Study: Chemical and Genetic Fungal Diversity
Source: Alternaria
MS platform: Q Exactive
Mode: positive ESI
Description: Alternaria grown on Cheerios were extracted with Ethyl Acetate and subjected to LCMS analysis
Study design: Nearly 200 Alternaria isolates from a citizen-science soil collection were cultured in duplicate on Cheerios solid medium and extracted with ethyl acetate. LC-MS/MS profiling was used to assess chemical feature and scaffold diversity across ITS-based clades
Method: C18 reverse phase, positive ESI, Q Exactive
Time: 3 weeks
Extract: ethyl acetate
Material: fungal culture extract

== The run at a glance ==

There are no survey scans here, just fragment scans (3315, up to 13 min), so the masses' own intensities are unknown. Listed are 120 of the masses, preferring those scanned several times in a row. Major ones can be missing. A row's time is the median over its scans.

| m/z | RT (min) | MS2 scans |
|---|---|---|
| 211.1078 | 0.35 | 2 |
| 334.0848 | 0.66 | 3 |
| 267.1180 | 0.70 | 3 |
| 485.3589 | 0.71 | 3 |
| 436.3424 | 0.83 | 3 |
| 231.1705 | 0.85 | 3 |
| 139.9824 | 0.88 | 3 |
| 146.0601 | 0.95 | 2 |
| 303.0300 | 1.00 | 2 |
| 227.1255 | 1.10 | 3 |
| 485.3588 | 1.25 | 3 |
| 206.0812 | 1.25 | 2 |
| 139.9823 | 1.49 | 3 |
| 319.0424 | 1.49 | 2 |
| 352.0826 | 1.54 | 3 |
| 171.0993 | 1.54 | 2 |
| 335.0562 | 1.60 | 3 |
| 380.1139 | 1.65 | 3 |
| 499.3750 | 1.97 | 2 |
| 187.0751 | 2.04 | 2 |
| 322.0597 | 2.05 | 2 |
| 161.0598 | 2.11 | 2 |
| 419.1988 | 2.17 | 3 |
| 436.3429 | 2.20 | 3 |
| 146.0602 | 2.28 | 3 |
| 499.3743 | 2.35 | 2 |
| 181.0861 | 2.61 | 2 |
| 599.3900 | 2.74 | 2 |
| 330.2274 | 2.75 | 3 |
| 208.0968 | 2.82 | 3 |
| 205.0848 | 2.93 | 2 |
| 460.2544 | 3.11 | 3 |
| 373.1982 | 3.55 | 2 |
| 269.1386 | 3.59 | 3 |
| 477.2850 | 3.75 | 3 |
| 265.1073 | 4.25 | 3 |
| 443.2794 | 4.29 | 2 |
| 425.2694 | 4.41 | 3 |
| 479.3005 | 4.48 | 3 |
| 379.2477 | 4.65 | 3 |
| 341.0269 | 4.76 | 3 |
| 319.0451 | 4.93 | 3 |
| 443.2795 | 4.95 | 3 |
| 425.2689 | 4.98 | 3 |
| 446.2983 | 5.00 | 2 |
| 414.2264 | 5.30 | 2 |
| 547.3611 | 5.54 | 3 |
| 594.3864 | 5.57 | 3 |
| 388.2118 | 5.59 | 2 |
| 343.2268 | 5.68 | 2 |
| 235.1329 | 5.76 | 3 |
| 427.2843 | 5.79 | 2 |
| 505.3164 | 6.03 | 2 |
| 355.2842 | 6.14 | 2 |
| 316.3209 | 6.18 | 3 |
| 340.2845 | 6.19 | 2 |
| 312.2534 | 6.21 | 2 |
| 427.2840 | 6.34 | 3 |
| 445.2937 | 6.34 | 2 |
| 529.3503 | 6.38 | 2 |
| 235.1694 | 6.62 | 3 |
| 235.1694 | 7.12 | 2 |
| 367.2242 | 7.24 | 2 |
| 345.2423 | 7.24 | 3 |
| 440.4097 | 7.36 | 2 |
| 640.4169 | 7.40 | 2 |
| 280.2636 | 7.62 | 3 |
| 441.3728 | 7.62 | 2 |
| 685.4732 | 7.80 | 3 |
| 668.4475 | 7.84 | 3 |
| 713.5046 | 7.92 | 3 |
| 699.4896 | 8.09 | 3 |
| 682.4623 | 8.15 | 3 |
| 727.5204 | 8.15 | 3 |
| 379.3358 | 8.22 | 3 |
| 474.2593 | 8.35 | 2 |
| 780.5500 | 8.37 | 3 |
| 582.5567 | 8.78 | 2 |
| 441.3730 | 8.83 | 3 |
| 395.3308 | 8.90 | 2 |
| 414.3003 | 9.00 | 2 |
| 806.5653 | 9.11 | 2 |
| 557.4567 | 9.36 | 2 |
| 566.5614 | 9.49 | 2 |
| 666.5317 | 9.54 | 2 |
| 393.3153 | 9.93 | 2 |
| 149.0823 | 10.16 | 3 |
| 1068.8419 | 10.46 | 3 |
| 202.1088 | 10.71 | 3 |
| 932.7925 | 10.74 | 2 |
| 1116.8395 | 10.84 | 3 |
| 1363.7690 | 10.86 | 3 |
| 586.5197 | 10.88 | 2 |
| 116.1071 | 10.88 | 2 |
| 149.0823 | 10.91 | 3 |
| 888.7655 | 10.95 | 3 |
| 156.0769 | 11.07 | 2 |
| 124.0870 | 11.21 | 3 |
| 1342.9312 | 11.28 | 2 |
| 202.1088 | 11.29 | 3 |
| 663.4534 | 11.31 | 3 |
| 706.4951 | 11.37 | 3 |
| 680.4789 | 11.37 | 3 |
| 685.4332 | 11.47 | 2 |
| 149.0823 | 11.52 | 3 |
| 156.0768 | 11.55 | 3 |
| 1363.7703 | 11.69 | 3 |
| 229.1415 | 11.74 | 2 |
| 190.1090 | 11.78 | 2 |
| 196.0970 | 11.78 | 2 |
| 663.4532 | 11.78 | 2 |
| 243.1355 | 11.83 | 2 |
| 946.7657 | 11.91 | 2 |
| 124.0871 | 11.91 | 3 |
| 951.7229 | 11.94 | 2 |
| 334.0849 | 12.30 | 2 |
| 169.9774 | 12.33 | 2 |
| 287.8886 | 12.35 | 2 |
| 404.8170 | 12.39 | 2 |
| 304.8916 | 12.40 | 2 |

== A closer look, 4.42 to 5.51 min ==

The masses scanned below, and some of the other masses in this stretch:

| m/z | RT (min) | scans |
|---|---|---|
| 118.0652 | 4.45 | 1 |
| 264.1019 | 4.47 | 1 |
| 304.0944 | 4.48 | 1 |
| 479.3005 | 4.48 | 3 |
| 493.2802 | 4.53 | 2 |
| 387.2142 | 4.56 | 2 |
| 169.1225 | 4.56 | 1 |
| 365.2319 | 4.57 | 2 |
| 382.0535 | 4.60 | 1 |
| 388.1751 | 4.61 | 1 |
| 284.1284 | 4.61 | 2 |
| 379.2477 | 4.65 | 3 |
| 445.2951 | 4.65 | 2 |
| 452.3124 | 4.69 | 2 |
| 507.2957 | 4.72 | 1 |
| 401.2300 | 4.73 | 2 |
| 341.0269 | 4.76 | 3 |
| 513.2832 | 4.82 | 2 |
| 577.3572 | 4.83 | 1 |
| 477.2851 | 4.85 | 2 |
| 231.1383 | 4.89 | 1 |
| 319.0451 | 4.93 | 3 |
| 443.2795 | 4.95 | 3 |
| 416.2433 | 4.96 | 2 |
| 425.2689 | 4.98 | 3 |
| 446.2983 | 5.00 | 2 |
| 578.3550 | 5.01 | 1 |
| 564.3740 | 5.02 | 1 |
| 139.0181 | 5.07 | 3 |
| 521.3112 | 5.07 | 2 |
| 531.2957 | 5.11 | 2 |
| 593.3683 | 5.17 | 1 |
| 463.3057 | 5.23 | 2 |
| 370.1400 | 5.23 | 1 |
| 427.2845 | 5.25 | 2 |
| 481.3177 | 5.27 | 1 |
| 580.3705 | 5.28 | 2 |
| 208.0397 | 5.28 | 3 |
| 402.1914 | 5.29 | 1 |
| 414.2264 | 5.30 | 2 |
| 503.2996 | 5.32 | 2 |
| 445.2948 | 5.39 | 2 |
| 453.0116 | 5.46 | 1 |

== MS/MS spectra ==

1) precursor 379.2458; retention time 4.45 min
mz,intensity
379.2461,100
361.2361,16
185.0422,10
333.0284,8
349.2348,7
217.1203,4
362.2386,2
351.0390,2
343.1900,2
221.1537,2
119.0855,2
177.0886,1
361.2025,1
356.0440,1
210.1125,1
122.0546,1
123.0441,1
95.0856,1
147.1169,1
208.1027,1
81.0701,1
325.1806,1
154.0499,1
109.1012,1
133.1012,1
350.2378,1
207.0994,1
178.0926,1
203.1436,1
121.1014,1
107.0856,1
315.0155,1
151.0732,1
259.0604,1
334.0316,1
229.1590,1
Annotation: Ion C20H36NaO5+, likely [M+Na]+ of C20H36O5; structure open.

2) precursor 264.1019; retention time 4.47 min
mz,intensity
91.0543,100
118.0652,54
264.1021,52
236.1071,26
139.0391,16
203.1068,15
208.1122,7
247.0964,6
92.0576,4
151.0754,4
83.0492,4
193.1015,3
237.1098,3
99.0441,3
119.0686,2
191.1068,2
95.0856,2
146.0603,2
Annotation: Ion C17H14NO2+, likely [M+H]+ of C17H13NO2; structure open.

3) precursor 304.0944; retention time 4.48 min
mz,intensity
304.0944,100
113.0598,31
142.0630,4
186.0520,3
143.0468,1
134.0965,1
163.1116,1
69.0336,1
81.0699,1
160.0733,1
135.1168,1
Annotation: Ion C17H15NNaO3+, likely [M+Na]+ of C17H15NO3; structure open. Another ion of the same compound would help confirm this.

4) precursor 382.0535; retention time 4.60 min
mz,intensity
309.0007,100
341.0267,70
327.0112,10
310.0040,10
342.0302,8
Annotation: Ion formula C17H13NNaO8+; adduct and structure open. Another ion of the same compound would help confirm this.

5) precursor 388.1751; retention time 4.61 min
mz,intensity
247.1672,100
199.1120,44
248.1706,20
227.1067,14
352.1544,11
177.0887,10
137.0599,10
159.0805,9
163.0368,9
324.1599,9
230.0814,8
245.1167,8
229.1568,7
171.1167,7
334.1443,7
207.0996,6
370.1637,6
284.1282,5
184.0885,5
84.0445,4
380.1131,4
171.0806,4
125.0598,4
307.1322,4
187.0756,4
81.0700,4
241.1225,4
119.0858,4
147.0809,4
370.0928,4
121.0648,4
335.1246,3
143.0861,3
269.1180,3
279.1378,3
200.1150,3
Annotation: Ion C21H26NO6+, likely [M+H]+ of C21H25NO6; structure open.

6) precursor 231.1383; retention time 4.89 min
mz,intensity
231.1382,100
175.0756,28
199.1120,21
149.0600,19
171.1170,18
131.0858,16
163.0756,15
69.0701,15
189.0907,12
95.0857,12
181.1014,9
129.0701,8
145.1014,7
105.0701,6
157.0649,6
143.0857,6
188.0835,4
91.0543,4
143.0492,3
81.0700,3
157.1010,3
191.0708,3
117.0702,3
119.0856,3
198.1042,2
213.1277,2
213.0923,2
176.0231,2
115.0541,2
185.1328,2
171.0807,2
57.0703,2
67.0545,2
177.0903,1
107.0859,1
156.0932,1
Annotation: Ion formula C15H19O2+; adduct and structure open.

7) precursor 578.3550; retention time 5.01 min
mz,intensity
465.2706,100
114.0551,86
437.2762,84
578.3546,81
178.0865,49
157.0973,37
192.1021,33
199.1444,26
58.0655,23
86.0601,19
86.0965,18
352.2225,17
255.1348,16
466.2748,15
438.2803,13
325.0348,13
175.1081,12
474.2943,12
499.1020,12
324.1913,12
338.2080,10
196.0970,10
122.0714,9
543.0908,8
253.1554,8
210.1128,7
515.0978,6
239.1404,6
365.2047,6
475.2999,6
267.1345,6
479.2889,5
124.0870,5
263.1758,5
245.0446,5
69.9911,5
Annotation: Level 3: C29H47N5O7 | [M+H]+ | destruxin A or isomer | C=CCC1OC(=O)CCNC(=O)C(C)N(C)C(=O)C(C(C)C)N(C)C(=O)C(C(C)CC)NC(=O)C2CCCN2C1=O

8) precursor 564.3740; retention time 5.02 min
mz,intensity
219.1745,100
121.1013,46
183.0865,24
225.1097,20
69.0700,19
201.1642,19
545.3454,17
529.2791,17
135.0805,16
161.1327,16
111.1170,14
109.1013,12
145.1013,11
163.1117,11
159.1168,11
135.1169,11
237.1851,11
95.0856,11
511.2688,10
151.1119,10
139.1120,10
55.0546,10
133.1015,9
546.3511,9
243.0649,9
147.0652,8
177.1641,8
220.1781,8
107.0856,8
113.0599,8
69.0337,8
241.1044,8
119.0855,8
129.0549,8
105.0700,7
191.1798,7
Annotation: Ion C28H54NO10+, likely [M+NH4]+ of C28H50O10; structure open. Class: Prenol lipids.

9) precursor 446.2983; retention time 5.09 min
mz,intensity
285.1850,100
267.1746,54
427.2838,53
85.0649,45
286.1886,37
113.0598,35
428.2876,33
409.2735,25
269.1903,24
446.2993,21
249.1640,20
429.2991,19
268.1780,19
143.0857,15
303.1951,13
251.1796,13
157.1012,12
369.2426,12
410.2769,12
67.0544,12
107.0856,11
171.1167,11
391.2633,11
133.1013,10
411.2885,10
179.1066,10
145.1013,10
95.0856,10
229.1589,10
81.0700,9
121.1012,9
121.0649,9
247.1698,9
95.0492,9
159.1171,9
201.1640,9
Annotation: Ion C27H41O5+, likely [M+H]+ of C27H40O5; structure open. What was isolated is the M+1 isotope of that ion.

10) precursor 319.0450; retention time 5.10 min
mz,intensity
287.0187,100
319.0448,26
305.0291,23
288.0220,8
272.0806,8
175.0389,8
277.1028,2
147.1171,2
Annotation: [M+H]+ of C15H10O8; a weak lead is Lateropyrone, COC(=O)c1oc(=O)c2c(O)c3c(=O)cc(C)oc3cc2c1O or something close to it.
Candidates for C15H10O8 [M+H]+, with the chance of each:
  Lateropyrone, COC(=O)c1oc(=O)c2c(O)c3c(=O)cc(C)oc3cc2c1O, p=43%
  COC(=O)c1c(C)c2c(=O)cc(O)c3c(O)oc(O)c(c1=O)c32, p=15%
  none of these, p=42%

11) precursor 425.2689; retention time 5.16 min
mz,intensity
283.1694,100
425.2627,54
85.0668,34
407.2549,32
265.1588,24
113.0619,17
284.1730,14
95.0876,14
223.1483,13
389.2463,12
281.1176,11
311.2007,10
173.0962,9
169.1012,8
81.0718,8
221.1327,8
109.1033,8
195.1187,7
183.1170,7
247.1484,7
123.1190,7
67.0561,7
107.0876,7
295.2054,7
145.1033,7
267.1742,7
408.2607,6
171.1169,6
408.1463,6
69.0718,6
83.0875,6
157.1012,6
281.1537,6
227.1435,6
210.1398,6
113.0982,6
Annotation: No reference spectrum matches. No formula scored well. By mass alone: 171.1169 C13H15+, 169.1012 C13H13+, 157.1012 C12H13+.

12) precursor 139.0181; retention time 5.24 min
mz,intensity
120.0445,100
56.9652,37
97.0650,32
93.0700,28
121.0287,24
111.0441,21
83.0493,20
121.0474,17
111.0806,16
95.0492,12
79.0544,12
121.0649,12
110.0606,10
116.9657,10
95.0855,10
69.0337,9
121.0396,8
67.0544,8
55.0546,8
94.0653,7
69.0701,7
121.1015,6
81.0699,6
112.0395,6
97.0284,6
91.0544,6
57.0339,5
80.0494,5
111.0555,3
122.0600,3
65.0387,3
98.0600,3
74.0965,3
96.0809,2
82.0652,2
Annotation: Reads as calcium adduct ion (CaC4H7N2O+). A better scan would help confirm this.

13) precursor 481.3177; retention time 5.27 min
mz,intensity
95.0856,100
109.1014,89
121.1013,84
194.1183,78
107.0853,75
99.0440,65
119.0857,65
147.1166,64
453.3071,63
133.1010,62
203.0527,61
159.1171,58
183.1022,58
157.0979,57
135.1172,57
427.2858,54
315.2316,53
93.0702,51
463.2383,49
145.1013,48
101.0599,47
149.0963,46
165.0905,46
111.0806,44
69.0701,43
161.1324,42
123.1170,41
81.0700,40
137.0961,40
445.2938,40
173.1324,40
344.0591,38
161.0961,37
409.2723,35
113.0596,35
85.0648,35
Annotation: Tentative composition C27H45O7+. A better scan would help confirm this.

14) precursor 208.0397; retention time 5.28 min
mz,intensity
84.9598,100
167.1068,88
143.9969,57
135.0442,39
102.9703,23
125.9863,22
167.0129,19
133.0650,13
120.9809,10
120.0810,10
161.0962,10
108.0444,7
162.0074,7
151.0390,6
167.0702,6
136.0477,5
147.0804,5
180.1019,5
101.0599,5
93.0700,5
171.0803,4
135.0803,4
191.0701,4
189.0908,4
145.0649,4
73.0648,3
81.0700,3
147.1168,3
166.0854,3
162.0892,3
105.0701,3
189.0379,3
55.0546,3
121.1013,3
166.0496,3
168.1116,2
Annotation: Reads as calcium adduct ion (CaC7H10N3O2+). A better scan would help confirm this.

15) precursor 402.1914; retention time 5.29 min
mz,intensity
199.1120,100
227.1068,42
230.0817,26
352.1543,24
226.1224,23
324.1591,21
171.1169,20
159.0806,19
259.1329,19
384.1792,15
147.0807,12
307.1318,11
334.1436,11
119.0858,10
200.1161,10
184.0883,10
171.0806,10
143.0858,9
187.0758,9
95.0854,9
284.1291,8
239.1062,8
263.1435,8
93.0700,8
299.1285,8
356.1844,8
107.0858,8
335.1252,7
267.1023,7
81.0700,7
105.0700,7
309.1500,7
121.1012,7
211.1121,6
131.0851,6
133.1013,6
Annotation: Ion C22H28NO6+, likely [M+H]+ of C22H27NO6; structure open.
Candidates for C22H27NO6 [M+H]+, with the chance of each:
  Lucilactaene, CC=C(C=C(C)C=CC=CC=C(C)C(=O)C1C(O)=NC2(O)CCOC12)C(=O)OC, p=32%
  CC=C(C=C(C)C=CC=CC=C(C)C(=O)C12OC1C(CCO)NC2=O)C(=O)OC, p=15%
  none of these, p=53%

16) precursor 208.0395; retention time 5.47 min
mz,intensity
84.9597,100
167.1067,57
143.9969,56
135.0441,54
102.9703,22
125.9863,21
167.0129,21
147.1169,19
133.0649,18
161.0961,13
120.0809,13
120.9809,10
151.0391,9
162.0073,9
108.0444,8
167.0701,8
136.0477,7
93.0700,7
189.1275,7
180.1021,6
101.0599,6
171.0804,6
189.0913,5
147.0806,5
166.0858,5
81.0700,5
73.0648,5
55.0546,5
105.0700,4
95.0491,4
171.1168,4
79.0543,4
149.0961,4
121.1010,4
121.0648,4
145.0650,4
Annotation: Reads as calcium adduct ion (CaC7H10N3O2+). A better scan would help confirm this.

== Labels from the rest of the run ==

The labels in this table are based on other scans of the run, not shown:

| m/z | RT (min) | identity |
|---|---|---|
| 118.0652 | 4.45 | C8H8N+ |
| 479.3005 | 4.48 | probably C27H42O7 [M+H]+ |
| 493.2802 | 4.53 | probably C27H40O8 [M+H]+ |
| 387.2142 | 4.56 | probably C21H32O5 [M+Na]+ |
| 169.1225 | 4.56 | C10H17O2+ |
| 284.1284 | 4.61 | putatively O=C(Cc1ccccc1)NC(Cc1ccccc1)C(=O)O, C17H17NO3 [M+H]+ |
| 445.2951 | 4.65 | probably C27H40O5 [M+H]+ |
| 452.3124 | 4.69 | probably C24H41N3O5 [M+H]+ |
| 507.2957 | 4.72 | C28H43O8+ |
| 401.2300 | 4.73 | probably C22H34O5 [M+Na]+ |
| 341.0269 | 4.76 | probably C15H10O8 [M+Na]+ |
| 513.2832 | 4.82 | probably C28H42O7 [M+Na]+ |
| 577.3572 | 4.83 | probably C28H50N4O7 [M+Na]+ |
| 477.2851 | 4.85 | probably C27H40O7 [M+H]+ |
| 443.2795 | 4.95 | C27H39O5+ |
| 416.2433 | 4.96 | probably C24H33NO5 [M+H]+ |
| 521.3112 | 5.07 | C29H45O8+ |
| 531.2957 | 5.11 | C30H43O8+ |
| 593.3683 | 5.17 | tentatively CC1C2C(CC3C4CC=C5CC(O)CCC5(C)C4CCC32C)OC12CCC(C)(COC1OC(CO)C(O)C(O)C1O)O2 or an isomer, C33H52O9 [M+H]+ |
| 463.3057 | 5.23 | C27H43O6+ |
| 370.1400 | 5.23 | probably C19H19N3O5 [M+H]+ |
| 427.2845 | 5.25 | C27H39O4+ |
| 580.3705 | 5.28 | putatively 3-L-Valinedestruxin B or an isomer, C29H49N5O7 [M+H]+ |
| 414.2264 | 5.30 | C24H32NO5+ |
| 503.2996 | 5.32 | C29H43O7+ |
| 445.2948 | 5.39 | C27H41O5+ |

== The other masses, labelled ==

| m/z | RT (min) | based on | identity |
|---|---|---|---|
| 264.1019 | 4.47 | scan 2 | probably C17H13NO2 [M+H]+ |
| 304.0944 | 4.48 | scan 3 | probably C17H15NO3 [M+Na]+ |
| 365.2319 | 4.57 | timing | probably [M+H]+ of the molecule that gives 387.2142 (C21H32O5) |
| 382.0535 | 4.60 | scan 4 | probably C17H13NNaO8+ |
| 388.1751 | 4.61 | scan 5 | probably C21H25NO6 [M+H]+ |
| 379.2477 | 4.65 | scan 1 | probably C20H36O5 [M+Na]+ |
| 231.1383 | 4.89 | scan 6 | C15H19O2+ |
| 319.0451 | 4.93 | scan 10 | tentatively Lateropyrone or an isomer, C15H10O8 [M+H]+ |
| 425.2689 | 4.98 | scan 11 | unknown |
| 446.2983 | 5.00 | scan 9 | perhaps an isotope peak of C27H41O5+ |
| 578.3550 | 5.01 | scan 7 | tentatively destruxin A or an isomer, C29H47N5O7 [M+H]+ |
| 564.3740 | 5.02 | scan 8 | probably C28H50O10 [M+NH4]+ |
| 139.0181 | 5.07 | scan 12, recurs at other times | probably a calcium adduct ion (perhaps background, or a peak's tail) |
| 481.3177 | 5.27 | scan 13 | tentatively C27H45O7+ |
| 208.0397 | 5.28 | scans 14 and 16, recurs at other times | probably a calcium adduct ion (perhaps background, or a peak's tail) |
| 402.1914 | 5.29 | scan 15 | probably C22H27NO6 [M+H]+ |
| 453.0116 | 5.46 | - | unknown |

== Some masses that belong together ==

- At 4.56 min, 2 masses probably come from one molecule, C21H32O5: 387.2142 [M+Na]+ and 365.2319 [M+H]+.